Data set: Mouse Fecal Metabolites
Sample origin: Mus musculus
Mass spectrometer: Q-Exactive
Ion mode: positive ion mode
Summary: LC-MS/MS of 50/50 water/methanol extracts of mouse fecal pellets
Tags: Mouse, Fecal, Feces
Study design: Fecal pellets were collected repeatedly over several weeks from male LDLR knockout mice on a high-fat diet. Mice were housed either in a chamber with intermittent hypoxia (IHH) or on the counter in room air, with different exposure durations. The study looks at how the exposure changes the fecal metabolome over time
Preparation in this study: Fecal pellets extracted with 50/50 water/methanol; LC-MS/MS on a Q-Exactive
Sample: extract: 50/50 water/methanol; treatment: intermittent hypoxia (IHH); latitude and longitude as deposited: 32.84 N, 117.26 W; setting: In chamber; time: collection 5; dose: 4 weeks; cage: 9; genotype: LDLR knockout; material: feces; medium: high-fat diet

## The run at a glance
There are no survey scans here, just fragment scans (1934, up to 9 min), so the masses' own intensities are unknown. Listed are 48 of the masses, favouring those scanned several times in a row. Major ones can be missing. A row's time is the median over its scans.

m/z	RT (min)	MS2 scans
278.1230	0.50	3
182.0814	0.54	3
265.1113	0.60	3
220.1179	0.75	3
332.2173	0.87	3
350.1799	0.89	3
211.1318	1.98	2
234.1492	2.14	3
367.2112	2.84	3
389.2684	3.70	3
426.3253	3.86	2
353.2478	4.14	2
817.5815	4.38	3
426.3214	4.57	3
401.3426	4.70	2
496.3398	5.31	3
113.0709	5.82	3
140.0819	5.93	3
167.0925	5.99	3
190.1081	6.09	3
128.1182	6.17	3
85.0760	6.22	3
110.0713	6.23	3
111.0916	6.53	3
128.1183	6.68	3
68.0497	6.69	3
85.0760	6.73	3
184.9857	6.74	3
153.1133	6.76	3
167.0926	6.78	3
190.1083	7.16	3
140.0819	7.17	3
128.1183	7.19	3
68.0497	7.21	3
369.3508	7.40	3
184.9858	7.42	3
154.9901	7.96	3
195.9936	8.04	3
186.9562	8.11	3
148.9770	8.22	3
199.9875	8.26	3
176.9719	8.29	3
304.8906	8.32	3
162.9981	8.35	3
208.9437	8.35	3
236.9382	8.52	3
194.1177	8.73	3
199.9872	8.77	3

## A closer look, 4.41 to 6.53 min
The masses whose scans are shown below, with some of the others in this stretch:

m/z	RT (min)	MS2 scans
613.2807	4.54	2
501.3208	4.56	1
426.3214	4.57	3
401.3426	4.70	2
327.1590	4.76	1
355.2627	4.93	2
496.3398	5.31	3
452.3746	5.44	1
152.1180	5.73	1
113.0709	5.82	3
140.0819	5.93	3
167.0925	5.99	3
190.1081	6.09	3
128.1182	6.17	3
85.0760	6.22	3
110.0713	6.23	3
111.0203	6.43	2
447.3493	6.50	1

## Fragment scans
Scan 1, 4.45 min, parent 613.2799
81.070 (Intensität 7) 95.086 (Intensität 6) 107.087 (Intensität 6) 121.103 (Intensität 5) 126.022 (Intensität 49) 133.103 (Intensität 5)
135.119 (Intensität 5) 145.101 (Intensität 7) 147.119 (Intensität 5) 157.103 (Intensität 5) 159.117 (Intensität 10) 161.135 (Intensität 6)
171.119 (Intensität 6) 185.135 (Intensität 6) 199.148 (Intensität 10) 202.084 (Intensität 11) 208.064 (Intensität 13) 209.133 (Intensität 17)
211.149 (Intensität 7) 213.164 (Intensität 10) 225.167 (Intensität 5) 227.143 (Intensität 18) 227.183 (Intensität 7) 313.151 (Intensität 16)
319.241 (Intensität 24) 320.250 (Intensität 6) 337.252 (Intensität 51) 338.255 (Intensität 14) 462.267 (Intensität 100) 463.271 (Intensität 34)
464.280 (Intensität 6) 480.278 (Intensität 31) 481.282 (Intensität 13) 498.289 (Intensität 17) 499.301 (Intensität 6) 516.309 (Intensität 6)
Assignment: Tentatively 3-Sulfocholyltaurine, CC(CCC(=O)NCCS(=O)(=O)O)C1CCC2C3C(O)CC4CC(OS(=O)(=O)O)CCC4(C)C3CC(O)C12C or a related isomer (C26H45NO10S2, [M+NH4]+). Estimated probability 0.52. Class: Steroids and steroid derivatives.
Peak formulas, by exact mass:
81.070 = C6H9+
95.086 = C7H11+
107.087 = C8H11+
126.022 = C2H8NO3S+
145.101 = C11H13+
159.117 = C12H15+
171.119 = C10H19S+
185.135 = C11H21S+
199.148 = C15H19+
208.064 = C7H14NO4S+
211.149 = C16H19+
213.164 = C16H21+
225.167 = C14H25S+
227.143 = C16H19O+
227.183 = C14H27S+
498.289 = C23H48NO6S2+
Chance of each structure for C26H45NO10S2 [M+NH4]+:
3-Sulfocholyltaurine, CC(CCC(=O)NCCS(=O)(=O)O)C1CCC2C3C(O)CC4CC(OS(=O)(=O)O)CCC4(C)C3CC(O)C12C: 28%
CC(CCC(=O)NCCS(=O)(=O)O)C1CCC2C3C(OS(=O)(=O)O)CC4CC(O)CCC4(C)C3CC(O)C12C: 14%
CC(CCC(=O)NCCS(=O)(=O)O)C1CCC2C3C(O)CC4CC(O)CCC4(C)C3CC(OS(=O)(=O)O)C12C (in silico): 3%
none of these: 55%

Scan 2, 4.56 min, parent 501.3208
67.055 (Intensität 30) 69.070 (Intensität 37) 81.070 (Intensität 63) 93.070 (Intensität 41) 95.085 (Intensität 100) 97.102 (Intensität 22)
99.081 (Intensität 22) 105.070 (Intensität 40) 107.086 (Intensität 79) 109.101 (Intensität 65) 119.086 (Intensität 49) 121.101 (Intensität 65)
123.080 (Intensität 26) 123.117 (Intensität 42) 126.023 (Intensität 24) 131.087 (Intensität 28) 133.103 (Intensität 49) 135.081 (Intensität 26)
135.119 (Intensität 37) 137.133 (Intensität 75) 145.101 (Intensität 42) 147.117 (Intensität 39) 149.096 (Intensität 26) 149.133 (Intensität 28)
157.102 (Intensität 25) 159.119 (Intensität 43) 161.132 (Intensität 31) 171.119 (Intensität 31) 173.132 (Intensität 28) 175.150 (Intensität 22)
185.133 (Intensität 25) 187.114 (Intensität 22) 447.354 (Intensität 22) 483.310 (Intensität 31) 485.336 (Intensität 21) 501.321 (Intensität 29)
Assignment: Ion formula C30H45O6+; adduct and structure open. Estimated probability 0.99.
Peak formulas, by exact mass:
67.055 = C5H7+
69.070 = C5H9+
81.070 = C6H9+
93.070 = C7H9+
95.085 = C7H11+
97.102 = C7H13+
99.081 = C6H11O+
105.070 = C8H9+
107.086 = C8H11+
109.101 = C8H13+
119.086 = C9H11+
123.080 = C8H11O+
123.117 = C9H15+
135.081 = C9H11O+
137.133 = C10H17+
145.101 = C11H13+
147.117 = C11H15+
149.096 = C10H13O+
149.133 = C11H17+
157.102 = C12H13+
161.132 = C12H17+
173.132 = C13H17+
185.133 = C14H17+
483.310 = C30H43O5+
501.321 = C30H45O6+ (precursor)

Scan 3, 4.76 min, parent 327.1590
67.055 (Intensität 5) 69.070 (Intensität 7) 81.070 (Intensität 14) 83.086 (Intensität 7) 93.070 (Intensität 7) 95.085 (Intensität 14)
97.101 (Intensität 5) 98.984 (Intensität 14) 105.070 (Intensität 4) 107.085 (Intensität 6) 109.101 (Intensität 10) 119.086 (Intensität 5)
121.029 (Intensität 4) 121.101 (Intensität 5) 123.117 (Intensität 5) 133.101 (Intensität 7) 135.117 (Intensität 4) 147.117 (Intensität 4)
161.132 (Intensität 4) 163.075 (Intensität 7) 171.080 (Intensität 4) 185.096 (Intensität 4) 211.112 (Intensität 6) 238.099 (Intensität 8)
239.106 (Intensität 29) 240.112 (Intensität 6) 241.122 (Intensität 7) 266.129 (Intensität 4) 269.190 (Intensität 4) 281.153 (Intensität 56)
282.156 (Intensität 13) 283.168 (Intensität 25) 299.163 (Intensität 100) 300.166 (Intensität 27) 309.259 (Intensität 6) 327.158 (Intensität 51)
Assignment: Ion formula C20H23O4+; adduct and structure open. Estimated probability 1.00.
Peak formulas, by exact mass:
67.055 = C5H7+
69.070 = C5H9+
81.070 = C6H9+
83.086 = C6H11+
93.070 = C7H9+
95.085 = C7H11+
97.101 = C7H13+
105.070 = C8H9+
107.085 = C8H11+
109.101 = C8H13+
119.086 = C9H11+
121.029 = C7H5O2+
123.117 = C9H15+
133.101 = C10H13+
135.117 = C10H15+
147.117 = C11H15+
161.132 = C12H17+
163.075 = C10H11O2+
171.080 = C12H11O+
211.112 = C15H15O+
239.106 = C16H15O2+
241.122 = C16H17O2+
281.153 = C19H21O2+
283.168 = C19H23O2+
299.163 = C19H23O3+
327.158 = C20H23O4+ (precursor)
Chance of each structure for C20H22O4 [M+H]+:
triptonolide, CC(C)c1ccc2c(c1O)C(=O)CC1C3=C(CCC21C)C(=O)OC3: 23%
CC(C)C1=CC2=CC3OC(=O)C4(C)CCC=C(C2=C(O)C1=O)C34C: 11%
CC(C)c1cc2c(cc1O)C1(C)CCCC3(C)C(=O)OC(=C31)C2=O: 9%
Triptoquinonide, CC(C)C1=CC(=O)C2=C(CCC3C4=C(CCC23C)C(=O)OC4)C1=O: 5%
none of these: 52%

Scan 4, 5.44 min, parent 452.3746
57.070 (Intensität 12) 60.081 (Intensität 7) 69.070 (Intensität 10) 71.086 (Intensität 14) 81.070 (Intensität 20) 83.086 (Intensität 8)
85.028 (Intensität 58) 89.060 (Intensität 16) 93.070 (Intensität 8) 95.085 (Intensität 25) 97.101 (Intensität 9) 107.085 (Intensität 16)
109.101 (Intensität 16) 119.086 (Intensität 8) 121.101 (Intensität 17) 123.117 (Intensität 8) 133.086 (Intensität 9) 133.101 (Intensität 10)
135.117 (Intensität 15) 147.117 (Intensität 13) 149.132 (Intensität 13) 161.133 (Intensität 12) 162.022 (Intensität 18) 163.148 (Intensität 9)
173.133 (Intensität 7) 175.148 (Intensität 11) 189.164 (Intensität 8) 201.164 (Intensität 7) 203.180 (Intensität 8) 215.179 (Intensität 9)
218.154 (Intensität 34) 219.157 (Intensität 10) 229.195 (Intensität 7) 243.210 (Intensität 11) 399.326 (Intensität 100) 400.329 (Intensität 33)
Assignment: Ion formula C27H50NO4+; adduct and structure open. Estimated probability 0.92. Class: Steroids and steroid derivatives.
Peak formulas, by exact mass:
57.070 = C4H9+
69.070 = C5H9+
71.086 = C5H11+
81.070 = C6H9+
83.086 = C6H11+
85.028 = C4H5O2+
93.070 = C7H9+
95.085 = C7H11+
97.101 = C7H13+
107.085 = C8H11+
109.101 = C8H13+
119.086 = C9H11+
123.117 = C9H15+
133.101 = C10H13+
135.117 = C10H15+
147.117 = C11H15+
149.132 = C11H17+
161.133 = C12H17+
163.148 = C12H19+
173.133 = C13H17+
175.148 = C13H19+
189.164 = C14H21+
201.164 = C15H21+
203.180 = C15H23+
215.179 = C16H23+
218.154 = C14H20NO+
229.195 = C17H25+
243.210 = C18H27+
399.326 = C27H43O2+

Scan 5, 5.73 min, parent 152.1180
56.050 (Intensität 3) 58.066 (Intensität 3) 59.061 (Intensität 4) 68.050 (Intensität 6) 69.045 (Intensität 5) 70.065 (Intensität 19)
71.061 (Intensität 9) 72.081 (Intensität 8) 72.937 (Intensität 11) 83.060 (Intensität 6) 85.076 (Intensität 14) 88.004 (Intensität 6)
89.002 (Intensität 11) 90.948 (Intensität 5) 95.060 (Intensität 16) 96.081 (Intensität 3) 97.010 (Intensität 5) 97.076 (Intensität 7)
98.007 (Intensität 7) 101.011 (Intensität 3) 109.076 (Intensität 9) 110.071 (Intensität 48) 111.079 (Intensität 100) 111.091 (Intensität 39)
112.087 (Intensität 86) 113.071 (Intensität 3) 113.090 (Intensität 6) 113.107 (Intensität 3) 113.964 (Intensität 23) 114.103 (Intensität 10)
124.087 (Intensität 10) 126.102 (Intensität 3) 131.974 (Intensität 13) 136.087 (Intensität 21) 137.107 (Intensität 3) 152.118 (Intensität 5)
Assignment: Ion formula probably C8H14N3+. Estimated probability 0.71.
Peak formulas, by exact mass:
68.050 = C4H6N+
69.045 = C3H5N2+
70.065 = C4H8N+
71.061 = C3H7N2+
72.081 = C4H10N+
83.060 = C4H7N2+
85.076 = C4H9N2+
95.060 = C5H7N2+
97.076 = C5H9N2+
109.076 = C6H9N2+
110.071 = C5H8N3+
111.091 = C6H11N2+
112.087 = C5H10N3+
114.103 = C5H12N3+
124.087 = C6H10N3+
136.087 = C7H10N3+
152.118 = C8H14N3+ (precursor)

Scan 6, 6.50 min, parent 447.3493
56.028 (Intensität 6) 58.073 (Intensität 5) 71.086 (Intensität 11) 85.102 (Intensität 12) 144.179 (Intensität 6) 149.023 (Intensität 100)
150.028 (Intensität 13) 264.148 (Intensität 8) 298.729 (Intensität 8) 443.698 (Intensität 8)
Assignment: C28H47O4+; most likely C28H46O4 as [M+H]+. No structure assigned. Estimated probability 0.95.
Peak formulas, by exact mass:
71.086 = C5H11+
85.102 = C6H13+
149.023 = C8H5O3+

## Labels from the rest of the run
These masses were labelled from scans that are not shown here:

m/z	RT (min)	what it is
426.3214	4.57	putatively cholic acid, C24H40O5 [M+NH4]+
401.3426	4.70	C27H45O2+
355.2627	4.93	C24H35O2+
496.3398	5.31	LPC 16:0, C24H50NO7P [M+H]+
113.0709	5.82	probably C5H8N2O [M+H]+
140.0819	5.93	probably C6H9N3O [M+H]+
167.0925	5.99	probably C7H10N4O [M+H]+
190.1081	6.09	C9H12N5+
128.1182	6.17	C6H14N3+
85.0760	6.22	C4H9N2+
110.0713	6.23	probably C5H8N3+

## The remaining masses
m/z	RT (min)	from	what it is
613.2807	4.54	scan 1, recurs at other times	tentatively 3-Sulfocholyltaurine or an isomer, C26H45NO10S2 [M+NH4]+ (perhaps background, or a peak's tail)
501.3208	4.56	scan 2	C30H45O6+
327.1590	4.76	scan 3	C20H23O4+
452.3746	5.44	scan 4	C27H50NO4+
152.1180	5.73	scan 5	tentatively C8H14N3+
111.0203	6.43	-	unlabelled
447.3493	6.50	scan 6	probably C28H46O4 [M+H]+